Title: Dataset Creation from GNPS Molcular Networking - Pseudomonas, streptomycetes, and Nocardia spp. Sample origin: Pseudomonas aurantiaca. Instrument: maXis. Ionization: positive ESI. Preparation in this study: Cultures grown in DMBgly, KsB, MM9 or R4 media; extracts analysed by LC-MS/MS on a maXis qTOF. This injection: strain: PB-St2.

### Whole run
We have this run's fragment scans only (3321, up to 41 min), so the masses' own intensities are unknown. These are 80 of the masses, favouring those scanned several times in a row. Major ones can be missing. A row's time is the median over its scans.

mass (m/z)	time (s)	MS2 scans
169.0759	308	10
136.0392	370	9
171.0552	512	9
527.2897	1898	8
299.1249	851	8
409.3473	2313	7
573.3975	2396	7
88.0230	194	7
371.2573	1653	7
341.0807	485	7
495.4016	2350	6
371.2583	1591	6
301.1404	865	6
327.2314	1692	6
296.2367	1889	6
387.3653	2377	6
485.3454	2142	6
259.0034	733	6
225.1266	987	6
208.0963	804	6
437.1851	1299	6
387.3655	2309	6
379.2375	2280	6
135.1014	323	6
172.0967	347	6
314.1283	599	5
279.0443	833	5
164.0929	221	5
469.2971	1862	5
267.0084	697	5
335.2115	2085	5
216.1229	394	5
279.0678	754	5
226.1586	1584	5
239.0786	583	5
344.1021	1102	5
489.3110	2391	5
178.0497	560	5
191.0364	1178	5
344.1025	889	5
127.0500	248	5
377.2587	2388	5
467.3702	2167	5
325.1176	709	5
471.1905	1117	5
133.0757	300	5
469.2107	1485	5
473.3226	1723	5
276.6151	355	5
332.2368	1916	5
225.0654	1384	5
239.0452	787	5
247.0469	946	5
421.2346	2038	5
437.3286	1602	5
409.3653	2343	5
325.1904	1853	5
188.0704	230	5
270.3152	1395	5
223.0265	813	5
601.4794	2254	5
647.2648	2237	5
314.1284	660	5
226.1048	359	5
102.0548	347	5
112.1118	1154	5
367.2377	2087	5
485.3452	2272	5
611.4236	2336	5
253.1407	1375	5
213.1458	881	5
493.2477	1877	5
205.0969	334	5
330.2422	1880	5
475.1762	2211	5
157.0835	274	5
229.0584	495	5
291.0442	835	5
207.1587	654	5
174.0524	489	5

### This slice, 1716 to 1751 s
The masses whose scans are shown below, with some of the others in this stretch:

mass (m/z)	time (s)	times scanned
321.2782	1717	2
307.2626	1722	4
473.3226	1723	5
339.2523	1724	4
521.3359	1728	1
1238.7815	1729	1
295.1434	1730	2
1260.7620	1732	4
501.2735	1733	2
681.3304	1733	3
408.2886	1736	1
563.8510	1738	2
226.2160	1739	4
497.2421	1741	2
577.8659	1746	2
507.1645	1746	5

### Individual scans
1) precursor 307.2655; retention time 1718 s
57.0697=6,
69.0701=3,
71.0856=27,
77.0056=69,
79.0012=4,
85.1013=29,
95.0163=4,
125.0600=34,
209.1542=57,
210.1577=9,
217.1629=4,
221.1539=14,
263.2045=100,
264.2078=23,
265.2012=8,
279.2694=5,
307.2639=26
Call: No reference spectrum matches. No formula scored well. Small ions: 85.1013 C6H13+, 71.0856 C5H11+, 57.0697 C4H9+.

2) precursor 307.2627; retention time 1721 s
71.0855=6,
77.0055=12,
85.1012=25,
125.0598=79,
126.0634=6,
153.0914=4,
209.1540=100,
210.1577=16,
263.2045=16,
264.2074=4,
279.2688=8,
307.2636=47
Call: Likely formula C20H34O2 ([M+H]+, ion C20H35O2+). Estimated probability 0.90.
Fragment ions: 71.0855 C5H11+ | 85.1012 C6H13+ | 125.0598 C7H9O2+ loss of C13H26 | 153.0914 C9H13O2+ loss of C11H22 | 209.1540 C13H21O2+ loss of C7H14 | 279.2688 C19H35O+ loss of CO | 307.2636 precursor

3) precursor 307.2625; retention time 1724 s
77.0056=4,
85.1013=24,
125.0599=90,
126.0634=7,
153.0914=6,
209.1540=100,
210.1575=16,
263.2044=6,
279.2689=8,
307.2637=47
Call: Likely formula C20H34O2 ([M+H]+, ion C20H35O2+). Estimated probability 0.90.
Fragment ions: 85.1013 C6H13+ | 125.0599 C7H9O2+ loss of C13H26 | 153.0914 C9H13O2+ loss of C11H22 | 209.1540 C13H21O2+ loss of C7H14 | 279.2689 C19H35O+ loss of CO | 307.2637 precursor

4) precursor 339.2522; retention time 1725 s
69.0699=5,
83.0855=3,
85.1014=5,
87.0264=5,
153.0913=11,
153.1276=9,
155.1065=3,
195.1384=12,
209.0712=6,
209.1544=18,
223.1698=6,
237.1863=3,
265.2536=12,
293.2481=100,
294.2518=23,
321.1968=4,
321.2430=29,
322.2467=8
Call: Likely formula C20H34O4 ([M+H]+, ion C20H35O4+). Estimated probability 0.96.
Fragment ions: 69.0699 C5H9+ | 85.1014 C6H13+ | 153.0913 C9H13O2+ loss of C11H22O2 | 153.1276 C10H17O+ loss of C10H18O3 | 195.1384 C12H19O2+ loss of C8H16O2 | 209.1544 C13H21O2+ loss of C7H14O2 | 223.1698 C14H23O2+ loss of C6H12O2 | 265.2536 C18H33O+ loss of C2H2O3 | 293.2481 C19H33O2+ loss of CH2O2 | 321.2430 C20H33O3+ loss of H2O

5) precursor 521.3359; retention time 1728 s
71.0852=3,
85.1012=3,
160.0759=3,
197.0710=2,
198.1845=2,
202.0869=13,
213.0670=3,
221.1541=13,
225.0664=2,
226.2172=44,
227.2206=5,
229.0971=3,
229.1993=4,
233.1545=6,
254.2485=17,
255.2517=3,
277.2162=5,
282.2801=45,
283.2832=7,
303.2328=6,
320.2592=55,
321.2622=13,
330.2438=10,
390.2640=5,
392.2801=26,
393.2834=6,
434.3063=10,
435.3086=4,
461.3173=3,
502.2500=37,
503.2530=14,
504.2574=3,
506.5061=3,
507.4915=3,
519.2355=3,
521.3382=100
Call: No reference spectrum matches. Ranked ion formulas (unconfirmed): C32H45N2O4+, score 0.08. Small ions: 85.1012 C6H13+, 71.0852 C5H11+.

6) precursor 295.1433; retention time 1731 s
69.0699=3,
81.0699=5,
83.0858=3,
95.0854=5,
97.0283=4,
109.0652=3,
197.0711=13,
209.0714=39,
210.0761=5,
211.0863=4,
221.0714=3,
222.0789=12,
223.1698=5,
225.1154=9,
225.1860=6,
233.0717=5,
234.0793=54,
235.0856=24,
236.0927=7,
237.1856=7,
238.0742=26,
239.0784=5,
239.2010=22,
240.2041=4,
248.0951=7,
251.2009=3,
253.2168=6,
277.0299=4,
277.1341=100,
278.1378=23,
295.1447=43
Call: Likely formula C18H18N2O2 ([M+H]+, ion C18H19N2O2+). Estimated probability 0.79.
Fragment ions: 81.0699 C6H9+ | 95.0854 C7H11+ | 197.0711 C12H9N2O+ loss of C6H10O | 209.0714 C13H9N2O+ loss of C5H10O | 222.0789 C14H10N2O+• | 233.0717 C15H9N2O+ | 234.0793 C15H10N2O+• | 238.0742 C14H10N2O2+• | 277.1341 C18H17N2O+ loss of H2O | 295.1447 precursor

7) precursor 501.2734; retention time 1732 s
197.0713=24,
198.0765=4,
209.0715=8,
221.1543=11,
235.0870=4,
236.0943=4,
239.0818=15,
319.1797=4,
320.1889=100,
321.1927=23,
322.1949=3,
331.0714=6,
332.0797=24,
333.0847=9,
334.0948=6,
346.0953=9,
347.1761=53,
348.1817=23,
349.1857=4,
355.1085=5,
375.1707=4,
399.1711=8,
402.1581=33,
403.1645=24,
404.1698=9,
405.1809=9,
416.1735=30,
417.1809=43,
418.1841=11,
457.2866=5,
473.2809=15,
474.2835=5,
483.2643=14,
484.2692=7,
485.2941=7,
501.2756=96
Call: Likely formula C31H36N2O4 ([M+H]+, ion C31H37N2O4+). Estimated probability 0.77.
Fragment ions: 197.0713 C12H9N2O+ | 209.0715 C13H9N2O+ | 221.1543 C14H21O2+ | 239.0818 C14H11N2O2+ | 320.1889 C21H24N2O+• | 331.0714 C19H11N2O4+ loss of C12H26 | 332.0797 C19H12N2O4+• | 347.1761 C22H23N2O2+ loss of C9H14O2 | 399.1711 C25H23N2O3+ loss of C6H14O | 402.1581 C24H22N2O4+• | 403.1645 C24H23N2O4+ loss of C7H14 | 405.1809 C24H25N2O4+ loss of C7H12 | 416.1735 C25H24N2O4+• | 417.1809 C25H25N2O4+ loss of C6H12 | 457.2866 C30H37N2O2+ loss of CO2 | 473.2809 C30H37N2O3+ loss of CO | 483.2643 C31H35N2O3+ loss of H2O | 501.2756 precursor

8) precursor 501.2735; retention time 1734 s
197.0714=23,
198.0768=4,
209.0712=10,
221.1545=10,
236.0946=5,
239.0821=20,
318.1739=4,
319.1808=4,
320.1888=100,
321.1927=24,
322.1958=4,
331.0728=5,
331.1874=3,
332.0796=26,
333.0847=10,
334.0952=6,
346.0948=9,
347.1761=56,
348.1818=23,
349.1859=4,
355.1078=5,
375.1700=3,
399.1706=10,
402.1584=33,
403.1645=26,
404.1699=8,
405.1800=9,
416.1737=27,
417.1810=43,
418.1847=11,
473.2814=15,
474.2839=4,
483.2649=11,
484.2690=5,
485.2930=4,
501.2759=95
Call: Likely formula C31H36N2O4 ([M+H]+, ion C31H37N2O4+). Estimated probability 0.77.
Fragment ions: 197.0714 C12H9N2O+ | 209.0712 C13H9N2O+ | 221.1545 C14H21O2+ | 239.0821 C14H11N2O2+ | 319.1808 C21H23N2O+ loss of C10H14O3 | 320.1888 C21H24N2O+• | 331.0728 C19H11N2O4+ loss of C12H26 | 332.0796 C19H12N2O4+• | 347.1761 C22H23N2O2+ loss of C9H14O2 | 399.1706 C25H23N2O3+ loss of C6H14O | 402.1584 C24H22N2O4+• | 403.1645 C24H23N2O4+ loss of C7H14 | 405.1800 C24H25N2O4+ loss of C7H12 | 416.1737 C25H24N2O4+• | 417.1810 C25H25N2O4+ loss of C6H12 | 473.2814 C30H37N2O3+ loss of CO | 483.2649 C31H35N2O3+ loss of H2O | 501.2759 precursor

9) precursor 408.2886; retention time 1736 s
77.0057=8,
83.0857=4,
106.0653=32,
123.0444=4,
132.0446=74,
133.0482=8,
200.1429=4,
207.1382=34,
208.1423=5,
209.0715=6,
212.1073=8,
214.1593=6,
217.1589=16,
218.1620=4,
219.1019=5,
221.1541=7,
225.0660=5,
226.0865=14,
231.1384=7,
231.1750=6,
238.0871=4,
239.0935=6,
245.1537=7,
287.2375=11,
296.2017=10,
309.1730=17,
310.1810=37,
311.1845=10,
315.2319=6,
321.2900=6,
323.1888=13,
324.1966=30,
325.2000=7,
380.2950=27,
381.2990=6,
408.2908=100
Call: Ion formula probably C27H38NO2+. Estimated probability 0.82.
Fragment ions: 83.0857 C6H11+ | 106.0653 C7H8N+ | 123.0444 C7H7O2+ | 132.0446 C8H6NO+ | 200.1429 C14H18N+ | 207.1382 C13H19O2+ | 212.1073 C14H14NO+ loss of C13H24O | 214.1593 C15H20N+ loss of C12H18O2 | 217.1589 C15H21O+ loss of C12H17NO | 221.1541 C14H21O2+ loss of C13H17N | 226.0865 C14H12NO2+ loss of C13H26 | 231.1384 C15H19O2+ loss of C12H19N | 231.1750 C16H23O+ loss of C11H15NO | 238.0871 C15H12NO2+ loss of C12H26 | 245.1537 C16H21O2+ loss of C11H17N | 287.2375 C20H31O+ loss of C7H7NO | 296.2017 C20H26NO+ loss of C7H12O | 309.1730 C20H23NO2+• | 310.1810 C20H24NO2+ loss of C7H14 | 315.2319 C21H31O2+ loss of C6H7N | 323.1888 C21H25NO2+• | 324.1966 C21H26NO2+ loss of C6H12 | 380.2950 C26H38NO+ loss of CO | 408.2908 precursor

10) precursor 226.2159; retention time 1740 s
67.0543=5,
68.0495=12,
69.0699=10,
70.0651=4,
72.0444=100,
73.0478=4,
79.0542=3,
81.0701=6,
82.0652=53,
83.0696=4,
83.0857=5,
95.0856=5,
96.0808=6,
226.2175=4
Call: Level 3: related to the [M+H]+ ion of pentadec-2-enal oxime, CCCCCCCCCCCCC=CC=NO, with -CH2 (-14.0157 Da). So [M+H]+ of C14H27NO. Likely change: one CH2 fewer (demethylated form or lower homolog). The formula is firmer than the structure.
Fragment ions: 67.0543 C5H7+ loss of C9H21NO | 68.0495 C4H6N+ loss of C10H22O | 69.0699 C5H9+ loss of C9H19NO | 70.0651 C4H8N+ loss of C10H20O | 72.0444 C3H6NO+ loss of C11H22 | 79.0542 C6H7+ | 81.0701 C6H9+ loss of C8H19NO | 82.0652 C5H8N+ loss of C9H20O | 83.0857 C6H11+ loss of C8H17NO | 95.0856 C7H11+ loss of C7H17NO | 96.0808 C6H10N+ loss of C8H18O | 226.2175 precursor

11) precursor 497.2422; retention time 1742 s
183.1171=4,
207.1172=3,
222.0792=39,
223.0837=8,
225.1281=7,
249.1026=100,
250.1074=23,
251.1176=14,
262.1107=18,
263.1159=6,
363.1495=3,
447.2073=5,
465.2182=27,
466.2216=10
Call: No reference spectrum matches. Ranked ion formulas (unconfirmed): C31H33N2O4+, score 0.15. Mass differences fit CH4O to 465.2182.

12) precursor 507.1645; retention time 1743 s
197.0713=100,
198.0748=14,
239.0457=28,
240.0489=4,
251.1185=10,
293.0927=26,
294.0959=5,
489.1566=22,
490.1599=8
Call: Ion formula probably C29H23N4O5+. Estimated probability 0.51.
Fragment ions: 197.0713 C12H9N2O+ | 239.0457 C13H7N2O3+ | 251.1185 C16H15N2O+ | 293.0927 C17H13N2O3+ | 489.1566 C29H21N4O4+ loss of H2O

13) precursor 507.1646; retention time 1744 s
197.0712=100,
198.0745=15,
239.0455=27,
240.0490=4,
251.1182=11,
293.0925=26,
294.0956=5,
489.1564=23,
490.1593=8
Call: Ion formula probably C29H23N4O5+. Estimated probability 0.51.
Fragment ions: 197.0712 C12H9N2O+ | 239.0455 C13H7N2O3+ | 251.1182 C16H15N2O+ | 293.0925 C17H13N2O3+ | 489.1564 C29H21N4O4+ loss of H2O

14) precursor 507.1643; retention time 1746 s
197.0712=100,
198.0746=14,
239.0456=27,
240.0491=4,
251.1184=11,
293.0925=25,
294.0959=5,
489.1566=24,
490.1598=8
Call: Ion formula probably C29H23N4O5+. Estimated probability 0.51.
Fragment ions: 197.0712 C12H9N2O+ | 239.0456 C13H7N2O3+ | 251.1184 C16H15N2O+ | 293.0925 C17H13N2O3+ | 489.1566 C29H21N4O4+ loss of H2O

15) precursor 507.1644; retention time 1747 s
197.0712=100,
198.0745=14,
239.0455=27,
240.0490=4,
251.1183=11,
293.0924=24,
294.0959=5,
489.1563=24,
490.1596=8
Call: Ion formula probably C29H23N4O5+. Estimated probability 0.51.
Fragment ions: 197.0712 C12H9N2O+ | 239.0455 C13H7N2O3+ | 251.1183 C16H15N2O+ | 293.0924 C17H13N2O3+ | 489.1563 C29H21N4O4+ loss of H2O

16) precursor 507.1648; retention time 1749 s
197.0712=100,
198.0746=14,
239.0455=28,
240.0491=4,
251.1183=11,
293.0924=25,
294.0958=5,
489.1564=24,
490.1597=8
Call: Ion formula probably C29H23N4O5+. Estimated probability 0.51.
Fragment ions: 197.0712 C12H9N2O+ | 239.0455 C13H7N2O3+ | 251.1183 C16H15N2O+ | 293.0924 C17H13N2O3+ | 489.1564 C29H21N4O4+ loss of H2O

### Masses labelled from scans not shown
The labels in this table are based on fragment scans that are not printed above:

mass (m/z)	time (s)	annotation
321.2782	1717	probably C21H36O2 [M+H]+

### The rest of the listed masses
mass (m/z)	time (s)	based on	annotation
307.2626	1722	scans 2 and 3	probably C20H34O2 [M+H]+
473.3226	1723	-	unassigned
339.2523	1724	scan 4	probably C20H34O4 [M+H]+
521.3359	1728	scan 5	unassigned
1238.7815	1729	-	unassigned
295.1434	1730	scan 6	probably C18H18N2O2 [M+H]+
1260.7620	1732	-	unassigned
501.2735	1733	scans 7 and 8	probably C31H36N2O4 [M+H]+
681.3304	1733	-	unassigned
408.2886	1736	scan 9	tentatively C27H38NO2+
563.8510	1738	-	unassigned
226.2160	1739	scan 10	probably C14H27NO [M+H]+
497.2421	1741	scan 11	unassigned
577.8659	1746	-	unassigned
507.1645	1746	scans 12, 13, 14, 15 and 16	tentatively C29H23N4O5+